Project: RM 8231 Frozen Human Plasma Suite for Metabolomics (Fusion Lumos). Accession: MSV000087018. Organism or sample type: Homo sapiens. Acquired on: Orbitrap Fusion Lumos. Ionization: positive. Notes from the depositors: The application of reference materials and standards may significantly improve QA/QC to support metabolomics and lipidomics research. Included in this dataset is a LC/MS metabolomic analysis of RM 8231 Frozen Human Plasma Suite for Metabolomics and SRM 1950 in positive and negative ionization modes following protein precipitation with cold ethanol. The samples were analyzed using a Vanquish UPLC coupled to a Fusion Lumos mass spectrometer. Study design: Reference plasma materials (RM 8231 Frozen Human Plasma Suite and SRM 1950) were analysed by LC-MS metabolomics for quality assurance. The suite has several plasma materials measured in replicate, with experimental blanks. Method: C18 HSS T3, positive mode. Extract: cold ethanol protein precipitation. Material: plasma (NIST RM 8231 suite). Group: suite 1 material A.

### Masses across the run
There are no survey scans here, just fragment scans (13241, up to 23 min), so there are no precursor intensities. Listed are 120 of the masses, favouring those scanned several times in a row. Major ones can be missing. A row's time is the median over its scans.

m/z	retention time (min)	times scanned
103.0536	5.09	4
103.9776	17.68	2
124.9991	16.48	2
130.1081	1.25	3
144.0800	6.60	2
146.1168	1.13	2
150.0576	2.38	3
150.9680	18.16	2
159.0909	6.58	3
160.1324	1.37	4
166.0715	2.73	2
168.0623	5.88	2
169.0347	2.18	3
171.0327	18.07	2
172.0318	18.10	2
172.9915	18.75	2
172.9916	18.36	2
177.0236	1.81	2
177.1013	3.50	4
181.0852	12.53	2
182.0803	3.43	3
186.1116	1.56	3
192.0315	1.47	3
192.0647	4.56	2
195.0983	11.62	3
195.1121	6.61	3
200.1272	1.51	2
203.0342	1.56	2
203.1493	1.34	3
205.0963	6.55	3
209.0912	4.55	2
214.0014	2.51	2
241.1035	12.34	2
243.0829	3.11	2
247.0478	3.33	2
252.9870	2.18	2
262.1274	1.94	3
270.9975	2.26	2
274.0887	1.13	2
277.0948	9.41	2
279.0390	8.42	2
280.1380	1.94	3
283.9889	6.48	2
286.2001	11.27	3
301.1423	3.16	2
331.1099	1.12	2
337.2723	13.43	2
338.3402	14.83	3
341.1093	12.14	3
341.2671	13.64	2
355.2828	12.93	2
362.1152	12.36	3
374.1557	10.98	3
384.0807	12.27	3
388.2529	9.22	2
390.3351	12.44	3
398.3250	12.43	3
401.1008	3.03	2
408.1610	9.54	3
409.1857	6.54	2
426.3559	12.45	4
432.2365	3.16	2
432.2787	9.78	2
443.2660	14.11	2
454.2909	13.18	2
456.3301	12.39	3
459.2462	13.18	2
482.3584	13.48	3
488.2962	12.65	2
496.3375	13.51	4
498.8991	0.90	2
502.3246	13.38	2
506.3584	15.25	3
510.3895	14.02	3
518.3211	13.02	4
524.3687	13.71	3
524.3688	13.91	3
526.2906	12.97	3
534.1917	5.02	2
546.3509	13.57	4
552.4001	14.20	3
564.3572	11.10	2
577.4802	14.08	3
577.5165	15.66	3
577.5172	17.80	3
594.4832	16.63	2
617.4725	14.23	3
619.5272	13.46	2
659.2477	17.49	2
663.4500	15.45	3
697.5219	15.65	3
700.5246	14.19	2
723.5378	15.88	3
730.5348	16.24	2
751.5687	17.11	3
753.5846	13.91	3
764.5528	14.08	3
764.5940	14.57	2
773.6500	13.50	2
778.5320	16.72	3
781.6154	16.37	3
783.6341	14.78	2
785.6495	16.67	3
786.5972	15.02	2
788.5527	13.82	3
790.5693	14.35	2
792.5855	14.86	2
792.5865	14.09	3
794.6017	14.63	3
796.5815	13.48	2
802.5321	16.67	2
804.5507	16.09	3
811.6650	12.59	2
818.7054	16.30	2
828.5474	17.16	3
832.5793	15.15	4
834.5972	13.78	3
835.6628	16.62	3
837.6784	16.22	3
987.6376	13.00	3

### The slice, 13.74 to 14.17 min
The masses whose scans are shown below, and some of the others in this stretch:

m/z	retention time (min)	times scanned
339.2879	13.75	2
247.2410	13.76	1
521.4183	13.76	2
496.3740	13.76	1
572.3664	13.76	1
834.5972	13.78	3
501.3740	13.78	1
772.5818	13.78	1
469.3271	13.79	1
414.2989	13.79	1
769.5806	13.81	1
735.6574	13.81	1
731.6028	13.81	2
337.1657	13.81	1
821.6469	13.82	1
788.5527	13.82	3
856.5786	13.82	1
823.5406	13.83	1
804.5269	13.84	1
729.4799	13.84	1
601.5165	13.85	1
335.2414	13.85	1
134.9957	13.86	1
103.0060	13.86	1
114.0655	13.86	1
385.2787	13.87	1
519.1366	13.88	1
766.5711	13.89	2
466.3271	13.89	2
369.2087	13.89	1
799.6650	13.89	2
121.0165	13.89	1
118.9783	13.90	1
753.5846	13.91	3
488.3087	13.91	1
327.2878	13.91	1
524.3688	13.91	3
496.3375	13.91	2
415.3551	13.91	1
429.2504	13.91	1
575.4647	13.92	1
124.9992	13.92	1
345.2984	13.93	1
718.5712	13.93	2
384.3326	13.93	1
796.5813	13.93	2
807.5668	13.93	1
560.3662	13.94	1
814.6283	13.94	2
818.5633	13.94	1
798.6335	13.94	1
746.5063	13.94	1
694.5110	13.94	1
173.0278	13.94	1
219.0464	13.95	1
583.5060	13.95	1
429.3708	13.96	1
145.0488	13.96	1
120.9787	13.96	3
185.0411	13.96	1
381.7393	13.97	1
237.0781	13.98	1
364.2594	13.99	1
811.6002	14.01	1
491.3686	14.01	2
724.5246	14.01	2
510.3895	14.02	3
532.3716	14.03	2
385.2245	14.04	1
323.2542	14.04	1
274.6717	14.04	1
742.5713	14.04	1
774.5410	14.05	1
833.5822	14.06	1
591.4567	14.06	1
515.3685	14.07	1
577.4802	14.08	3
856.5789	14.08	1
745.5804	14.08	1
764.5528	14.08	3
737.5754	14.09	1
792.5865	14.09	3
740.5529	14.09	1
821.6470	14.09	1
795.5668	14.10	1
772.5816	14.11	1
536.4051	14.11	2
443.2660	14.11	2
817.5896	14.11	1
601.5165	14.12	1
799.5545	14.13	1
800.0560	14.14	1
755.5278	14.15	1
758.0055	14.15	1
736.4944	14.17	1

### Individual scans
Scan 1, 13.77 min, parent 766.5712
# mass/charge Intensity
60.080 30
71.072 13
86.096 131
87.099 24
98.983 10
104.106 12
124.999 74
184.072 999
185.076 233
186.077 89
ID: Level 3: PC O-36:5 | C44H80NO7P | [M+H]+.

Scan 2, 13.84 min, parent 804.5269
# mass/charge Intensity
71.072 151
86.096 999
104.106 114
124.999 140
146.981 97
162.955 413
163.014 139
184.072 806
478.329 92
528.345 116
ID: Elutes with scan 1, and together they fit one molecule, C44H80NO7P, as [M+H]+ there and [M+K]+ here. Probably PC O-36:5, C44H80NO7P, as [M+K]+. This ion alone may not settle the call. (p = 0.81)

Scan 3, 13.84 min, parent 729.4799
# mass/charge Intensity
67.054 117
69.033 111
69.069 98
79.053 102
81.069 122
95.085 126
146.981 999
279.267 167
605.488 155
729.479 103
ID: Best ion formula, uncertain: C41H71NaO7P+. This ion alone may not settle the call. (p = 0.85)

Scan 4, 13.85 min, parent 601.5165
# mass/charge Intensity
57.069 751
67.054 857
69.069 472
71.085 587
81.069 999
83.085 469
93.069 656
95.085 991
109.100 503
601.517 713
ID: Likely formula C39H70O5 ([M+H-H2O]+, ion C39H69O4+). (p = 0.89) Likely class: Glycerolipids.

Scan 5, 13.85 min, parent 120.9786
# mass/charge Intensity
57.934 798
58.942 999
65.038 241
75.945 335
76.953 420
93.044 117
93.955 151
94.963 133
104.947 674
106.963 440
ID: Likely inorganic or metal-containing ion. (p = 0.80)

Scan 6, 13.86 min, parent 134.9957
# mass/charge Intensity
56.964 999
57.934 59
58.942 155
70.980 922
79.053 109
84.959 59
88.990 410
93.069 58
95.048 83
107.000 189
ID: Probably not a sample metabolite as such: calcium adduct ion, CaC2H7O4+. (p = 0.93)

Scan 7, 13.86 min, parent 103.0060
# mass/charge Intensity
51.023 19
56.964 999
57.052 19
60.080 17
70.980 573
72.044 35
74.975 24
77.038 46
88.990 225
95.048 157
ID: Likely inorganic or metal-containing ion. (p = 0.80)

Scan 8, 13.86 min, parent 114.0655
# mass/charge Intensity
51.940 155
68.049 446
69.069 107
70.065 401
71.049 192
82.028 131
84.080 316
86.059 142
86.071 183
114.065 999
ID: Mass differences fit CO to 86.071. Likely formula C4H7N3O ([M+H]+, ion C4H8N3O+).

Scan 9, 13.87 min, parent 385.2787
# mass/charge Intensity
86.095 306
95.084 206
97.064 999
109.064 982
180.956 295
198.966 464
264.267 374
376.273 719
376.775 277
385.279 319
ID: Low-mass fragments fit 109.064 C7H9O+, 97.064 C6H9O+, 95.084 C7H11+, 86.095 C5H12N+.

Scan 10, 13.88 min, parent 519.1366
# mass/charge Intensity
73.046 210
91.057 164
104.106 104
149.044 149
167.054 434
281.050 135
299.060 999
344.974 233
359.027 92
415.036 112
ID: Low-mass fragments fit 149.044 C5H9O5+, 104.106 C5H14NO+.

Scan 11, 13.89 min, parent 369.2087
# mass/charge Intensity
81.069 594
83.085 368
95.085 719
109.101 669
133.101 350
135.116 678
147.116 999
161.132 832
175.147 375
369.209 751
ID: Low-mass fragments fit 161.132 C12H17+, 147.116 C11H15+, 135.116 C10H15+, 109.101 C8H13+, 95.085 C7H11+. Ranked ion formulas (unconfirmed): C20H33O4S+ 0.40.

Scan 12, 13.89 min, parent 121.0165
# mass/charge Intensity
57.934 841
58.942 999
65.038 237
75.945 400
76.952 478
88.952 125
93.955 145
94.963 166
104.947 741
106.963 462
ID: Likely inorganic or metal-containing ion. (p = 0.80)

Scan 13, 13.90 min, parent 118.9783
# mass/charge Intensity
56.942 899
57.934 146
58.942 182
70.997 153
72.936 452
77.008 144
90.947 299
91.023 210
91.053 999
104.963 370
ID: Probably not a sample metabolite as such: iron adduct ion, FeC2H7O2+. (p = 0.97)

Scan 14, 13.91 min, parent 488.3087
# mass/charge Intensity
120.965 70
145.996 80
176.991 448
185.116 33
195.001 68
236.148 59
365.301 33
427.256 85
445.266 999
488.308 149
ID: Probably LPE O-18:1, C23H48NO6P, as [M+Na]+. (p = 0.72)

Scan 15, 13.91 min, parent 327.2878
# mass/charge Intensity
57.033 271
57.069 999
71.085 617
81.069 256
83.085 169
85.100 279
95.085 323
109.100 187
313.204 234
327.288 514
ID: A weak lead: MG 17:0, C20H40O4, [M+H-H2O]+. (p = 0.67)

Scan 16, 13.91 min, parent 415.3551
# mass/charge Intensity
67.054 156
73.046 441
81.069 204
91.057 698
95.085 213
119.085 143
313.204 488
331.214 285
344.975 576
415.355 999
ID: Low-mass fragments fit 119.085 C9H11+, 95.085 C7H11+, 81.069 C6H9+, 67.054 C5H7+.

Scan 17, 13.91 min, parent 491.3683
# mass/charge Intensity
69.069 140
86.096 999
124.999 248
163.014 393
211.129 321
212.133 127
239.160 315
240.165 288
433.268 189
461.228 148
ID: Low-mass fragments fit 86.096 C5H12N+, 69.069 C5H9+.

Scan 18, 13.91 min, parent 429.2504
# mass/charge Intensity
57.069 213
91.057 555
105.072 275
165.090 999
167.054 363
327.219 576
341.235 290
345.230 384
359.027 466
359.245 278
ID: Likely metal adduct ion. (p = 0.72)

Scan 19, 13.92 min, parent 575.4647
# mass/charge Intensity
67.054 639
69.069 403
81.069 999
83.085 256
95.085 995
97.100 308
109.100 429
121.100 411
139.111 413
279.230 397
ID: Best ion formula, uncertain: C36H63O5+.

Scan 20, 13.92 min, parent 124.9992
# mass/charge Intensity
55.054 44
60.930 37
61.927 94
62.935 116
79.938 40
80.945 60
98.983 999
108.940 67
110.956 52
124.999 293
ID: Best ion formula, uncertain: C2H6O4P+. Possibly formed in the source. (p = 0.90)

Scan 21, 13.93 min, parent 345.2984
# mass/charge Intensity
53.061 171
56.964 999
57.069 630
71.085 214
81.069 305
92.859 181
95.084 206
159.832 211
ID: Best ion formula, uncertain: C20H41O4+.

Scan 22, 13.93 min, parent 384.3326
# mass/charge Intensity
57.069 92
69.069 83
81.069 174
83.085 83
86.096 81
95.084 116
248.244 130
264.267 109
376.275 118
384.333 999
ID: Low-mass fragments fit 95.084 C7H11+, 83.085 C6H11+, 81.069 C6H9+, 69.069 C5H9+, 57.069 C4H9+.

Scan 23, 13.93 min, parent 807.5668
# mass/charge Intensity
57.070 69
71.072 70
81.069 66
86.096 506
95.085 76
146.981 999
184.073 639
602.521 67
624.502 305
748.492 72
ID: Probably PC O-36:4;O, C44H82NO8P, as [M+Na]+. The selected precursor is its M+1 isotope peak. (p = 0.78)

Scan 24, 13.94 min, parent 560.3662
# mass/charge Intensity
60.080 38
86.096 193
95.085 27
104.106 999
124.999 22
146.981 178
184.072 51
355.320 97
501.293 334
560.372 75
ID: Assigned ions: 501.293 C24H47NaO7P+, 104.106 C5H14NO+, 86.096 C5H12N+. A weak lead: LPC 19:0, C27H56NO7P, [M+Na]+. (p = 0.50)

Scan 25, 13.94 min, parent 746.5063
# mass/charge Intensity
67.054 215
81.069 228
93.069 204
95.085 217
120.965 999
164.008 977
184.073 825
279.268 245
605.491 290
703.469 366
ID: Fragment formulas: 164.008 C2H8NNaO4P+, 95.085 C7H11+, 93.069 C7H9+, 81.069 C6H9+, 67.054 C5H7+. Best ion formula, uncertain: C41H74NNaO7P+. (p = 0.72) Likely class: Glycerophospholipids.

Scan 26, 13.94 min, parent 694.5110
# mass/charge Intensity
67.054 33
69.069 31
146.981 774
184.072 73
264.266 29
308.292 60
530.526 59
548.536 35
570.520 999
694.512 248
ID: Fragments: 570.520 C36H69NNaO2+, 530.526 C36H68NO+, 308.292 C20H38NO+, 146.981 C2H5NaO4P+. Best ion formula, uncertain: C38H74NNaO6P+. (p = 0.53).
Candidates for C38H74NO6P [M+Na]+, with the chance of each:
- 0.16 CCCCCCCCCCCCCC=CC(O)C(CO[P+]1([O-])OCCO1)NC(=O)CCCCCCCCCCCCCCCCC (in silico)
- 0.84 other

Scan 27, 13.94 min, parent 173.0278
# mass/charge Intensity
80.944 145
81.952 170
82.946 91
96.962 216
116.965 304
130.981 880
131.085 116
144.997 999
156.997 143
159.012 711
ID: Likely inorganic or metal-containing ion. A better scan would help confirm this. (p = 0.78)

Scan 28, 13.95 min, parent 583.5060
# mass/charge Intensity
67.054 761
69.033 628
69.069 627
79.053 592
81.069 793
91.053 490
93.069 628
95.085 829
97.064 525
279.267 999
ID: Best ion formula, uncertain: C39H67O3+. This ion alone may not settle the call. (p = 0.70)

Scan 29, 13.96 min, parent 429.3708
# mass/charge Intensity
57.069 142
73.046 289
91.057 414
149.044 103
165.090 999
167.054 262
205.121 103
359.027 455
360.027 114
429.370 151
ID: Peaks explained: 205.121 C13H17O2+, 165.090 C10H13O2+, 57.069 C4H9+. Best ion formula, uncertain: C29H49O2+. Much of the strong signal is not assigned to this ion.

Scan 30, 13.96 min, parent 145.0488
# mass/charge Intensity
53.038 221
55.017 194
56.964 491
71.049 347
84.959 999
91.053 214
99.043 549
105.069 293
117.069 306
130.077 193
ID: Mass differences fit CH2O2 to 99.043, C2H2O3 to 71.049. Ion formula C6H9O4+; adduct and structure open. Much of the strong signal is not assigned to this ion.

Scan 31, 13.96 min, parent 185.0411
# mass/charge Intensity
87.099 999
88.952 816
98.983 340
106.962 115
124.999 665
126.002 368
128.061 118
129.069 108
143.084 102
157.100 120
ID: Unknown.

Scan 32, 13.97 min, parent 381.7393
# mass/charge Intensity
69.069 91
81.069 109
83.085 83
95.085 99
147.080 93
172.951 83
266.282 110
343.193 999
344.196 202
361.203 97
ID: Low-mass fragments fit 95.085 C7H11+, 83.085 C6H11+, 81.069 C6H9+, 69.069 C5H9+.

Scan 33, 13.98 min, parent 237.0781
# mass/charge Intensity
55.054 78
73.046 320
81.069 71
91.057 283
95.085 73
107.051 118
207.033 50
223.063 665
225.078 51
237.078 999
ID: Likely siloxane background ion. (p = 0.95)

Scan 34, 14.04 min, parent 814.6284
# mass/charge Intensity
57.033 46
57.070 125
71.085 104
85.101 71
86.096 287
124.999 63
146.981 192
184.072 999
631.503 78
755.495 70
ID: Likely formula C46H88NO8P ([M+H]+, ion C46H89NO8P+). (p = 0.90) Likely class: Glycerophospholipids.

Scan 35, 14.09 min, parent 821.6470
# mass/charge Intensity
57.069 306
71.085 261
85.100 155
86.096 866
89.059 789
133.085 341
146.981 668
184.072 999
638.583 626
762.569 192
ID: Ion formula C46H91N2NaO6P+; adduct and structure open. (p = 0.95) Likely class: Sphingolipids. A better scan would help confirm this.

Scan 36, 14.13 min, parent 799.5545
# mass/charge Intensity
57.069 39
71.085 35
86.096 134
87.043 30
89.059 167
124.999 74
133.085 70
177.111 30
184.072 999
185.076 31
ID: Low-mass fragments fit 133.085 C6H13O3+, 89.059 C4H9O2+, 86.096 C5H12N+.

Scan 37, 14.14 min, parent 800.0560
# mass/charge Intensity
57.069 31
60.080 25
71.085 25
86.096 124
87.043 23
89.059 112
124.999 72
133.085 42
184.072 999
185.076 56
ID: Low-mass fragments fit 89.059 C4H9O2+, 86.096 C5H12N+.

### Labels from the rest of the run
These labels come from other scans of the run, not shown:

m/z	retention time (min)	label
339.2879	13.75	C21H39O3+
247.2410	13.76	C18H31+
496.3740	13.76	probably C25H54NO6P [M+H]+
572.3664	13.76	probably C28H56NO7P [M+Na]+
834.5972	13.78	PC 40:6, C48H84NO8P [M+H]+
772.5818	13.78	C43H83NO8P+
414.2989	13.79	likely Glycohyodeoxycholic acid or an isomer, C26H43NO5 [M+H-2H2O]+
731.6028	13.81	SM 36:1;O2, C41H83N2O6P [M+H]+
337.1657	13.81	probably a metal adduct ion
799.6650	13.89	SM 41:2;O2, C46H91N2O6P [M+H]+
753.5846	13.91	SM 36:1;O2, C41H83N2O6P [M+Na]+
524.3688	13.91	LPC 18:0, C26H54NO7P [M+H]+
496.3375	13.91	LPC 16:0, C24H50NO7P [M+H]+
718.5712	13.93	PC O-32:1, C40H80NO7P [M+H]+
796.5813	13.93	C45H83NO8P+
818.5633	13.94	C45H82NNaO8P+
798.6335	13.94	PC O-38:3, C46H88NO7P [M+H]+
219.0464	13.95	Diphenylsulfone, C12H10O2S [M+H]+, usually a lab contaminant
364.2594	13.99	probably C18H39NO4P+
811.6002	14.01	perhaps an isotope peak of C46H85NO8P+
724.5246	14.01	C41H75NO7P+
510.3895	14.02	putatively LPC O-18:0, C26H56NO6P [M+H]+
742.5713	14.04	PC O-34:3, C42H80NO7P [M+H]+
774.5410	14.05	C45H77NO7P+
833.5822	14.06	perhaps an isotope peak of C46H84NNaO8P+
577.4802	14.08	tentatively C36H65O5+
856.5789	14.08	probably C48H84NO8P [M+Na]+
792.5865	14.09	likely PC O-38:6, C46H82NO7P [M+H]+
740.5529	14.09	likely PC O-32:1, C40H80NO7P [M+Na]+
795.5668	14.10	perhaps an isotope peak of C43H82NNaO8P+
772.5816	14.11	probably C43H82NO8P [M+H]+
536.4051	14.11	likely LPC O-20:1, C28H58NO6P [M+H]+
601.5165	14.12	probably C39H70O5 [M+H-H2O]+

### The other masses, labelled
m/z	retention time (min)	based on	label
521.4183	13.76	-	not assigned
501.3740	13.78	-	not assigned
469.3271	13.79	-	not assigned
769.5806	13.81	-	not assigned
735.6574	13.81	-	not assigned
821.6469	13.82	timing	probably [M+Na]+ of the molecule that gives 799.6650 (SM 41:2;O2)
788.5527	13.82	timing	probably [M+Na]+ of the molecule that gives 766.5711 (PC O-36:5)
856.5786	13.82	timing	probably [M+Na]+ of the molecule that gives 834.5972 (PC 40:6)
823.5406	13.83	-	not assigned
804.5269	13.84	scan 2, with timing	probably [M+K]+ of the molecule that gives 766.5711 (PC O-36:5)
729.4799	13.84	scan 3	tentatively C41H71NaO7P+
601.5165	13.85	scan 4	probably C39H70O5 [M+H-H2O]+
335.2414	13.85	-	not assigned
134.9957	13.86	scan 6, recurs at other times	probably a calcium adduct ion (perhaps background, or a peak's tail)
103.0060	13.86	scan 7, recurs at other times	probably an inorganic or metal-containing ion (perhaps background, or a peak's tail)
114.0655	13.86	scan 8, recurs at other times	probably C4H7N3O [M+H]+ (perhaps background, or a peak's tail)
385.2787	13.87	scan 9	not assigned
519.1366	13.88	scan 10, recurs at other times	not assigned (perhaps background, or a peak's tail)
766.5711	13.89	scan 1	PC O-36:5, C44H80NO7P [M+H]+
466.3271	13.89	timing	probably [M+H]+ of the molecule that gives 488.3087 (likely LPE O-18:1)
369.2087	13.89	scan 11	not assigned
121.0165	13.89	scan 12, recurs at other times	probably an inorganic or metal-containing ion (perhaps background, or a peak's tail)
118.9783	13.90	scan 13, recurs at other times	probably an iron adduct ion (perhaps background, or a peak's tail)
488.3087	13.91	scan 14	likely LPE O-18:1, C23H48NO6P [M+Na]+
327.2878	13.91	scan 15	tentatively MG 17:0, C20H40O4 [M+H-H2O]+
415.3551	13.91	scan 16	not assigned
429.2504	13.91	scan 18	probably a metal adduct ion
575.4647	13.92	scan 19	tentatively C36H63O5+
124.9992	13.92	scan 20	tentatively C2H6O4P+
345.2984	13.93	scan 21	tentatively C20H41O4+
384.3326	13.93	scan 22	not assigned
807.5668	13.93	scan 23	perhaps an isotope peak of C44H82NNaO8P+
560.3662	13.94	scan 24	tentatively LPC 19:0, C27H56NO7P [M+Na]+
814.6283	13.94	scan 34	probably C46H88NO8P [M+H]+
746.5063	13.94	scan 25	tentatively C41H74NNaO7P+
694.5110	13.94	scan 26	tentatively C38H74NNaO6P+
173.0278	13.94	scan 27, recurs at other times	probably an inorganic or metal-containing ion (perhaps background, or a peak's tail)
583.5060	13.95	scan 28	tentatively C39H67O3+
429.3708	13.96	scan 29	tentatively C29H49O2+ (the spectrum may be mixed)
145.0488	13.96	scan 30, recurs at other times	probably C6H9O4+ (the spectrum may be mixed) (perhaps background, or a peak's tail)
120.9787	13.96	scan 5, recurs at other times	probably an inorganic or metal-containing ion (perhaps background, or a peak's tail)
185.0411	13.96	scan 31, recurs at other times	not assigned (perhaps background, or a peak's tail)
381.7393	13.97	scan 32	not assigned
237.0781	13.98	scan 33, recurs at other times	probably a siloxane background ion (perhaps background, or a peak's tail)
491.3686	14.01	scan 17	not assigned
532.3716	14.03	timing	probably [M+Na]+ of the molecule that gives 510.3895 (putatively LPC O-18:0)
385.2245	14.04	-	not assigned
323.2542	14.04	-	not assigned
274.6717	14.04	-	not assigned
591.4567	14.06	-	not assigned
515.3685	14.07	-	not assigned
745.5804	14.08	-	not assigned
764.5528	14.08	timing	probably [M+Na]+ of the molecule that gives 742.5713 (PC O-34:3)
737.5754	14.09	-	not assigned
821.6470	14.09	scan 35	probably C46H91N2NaO6P+
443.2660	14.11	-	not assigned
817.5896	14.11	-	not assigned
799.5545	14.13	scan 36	not assigned
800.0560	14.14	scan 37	not assigned
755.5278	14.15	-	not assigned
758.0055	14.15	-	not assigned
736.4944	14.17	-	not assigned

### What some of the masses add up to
- At 13.78 min, 2 masses probably come from one molecule, PC 40:6 (C48H84NO8P): 834.5972 [M+H]+ and 856.5786 [M+Na]+.
- At 13.89 min, 3 masses probably come from one molecule, PC O-36:5 (C44H80NO7P): 766.5711 [M+H]+, 788.5527 [M+Na]+ and 804.5269 [M+K]+.
- At 13.89 min, 2 masses probably come from one molecule, SM 41:2;O2 (C46H91N2O6P): 799.6650 [M+H]+ and 821.6469 [M+Na]+.
- At 13.91 min, 2 masses probably come from one molecule, likely LPE O-18:1 (C23H48NO6P): 488.3087 [M+Na]+ and 466.3271 [M+H]+.
- At 14.02 min, 2 masses probably come from one molecule, putatively LPC O-18:0 (C26H56NO6P): 510.3895 [M+H]+ and 532.3716 [M+Na]+.
- At 14.04 min, 2 masses probably come from one molecule, PC O-34:3 (C42H80NO7P): 742.5713 [M+H]+ and 764.5528 [M+Na]+.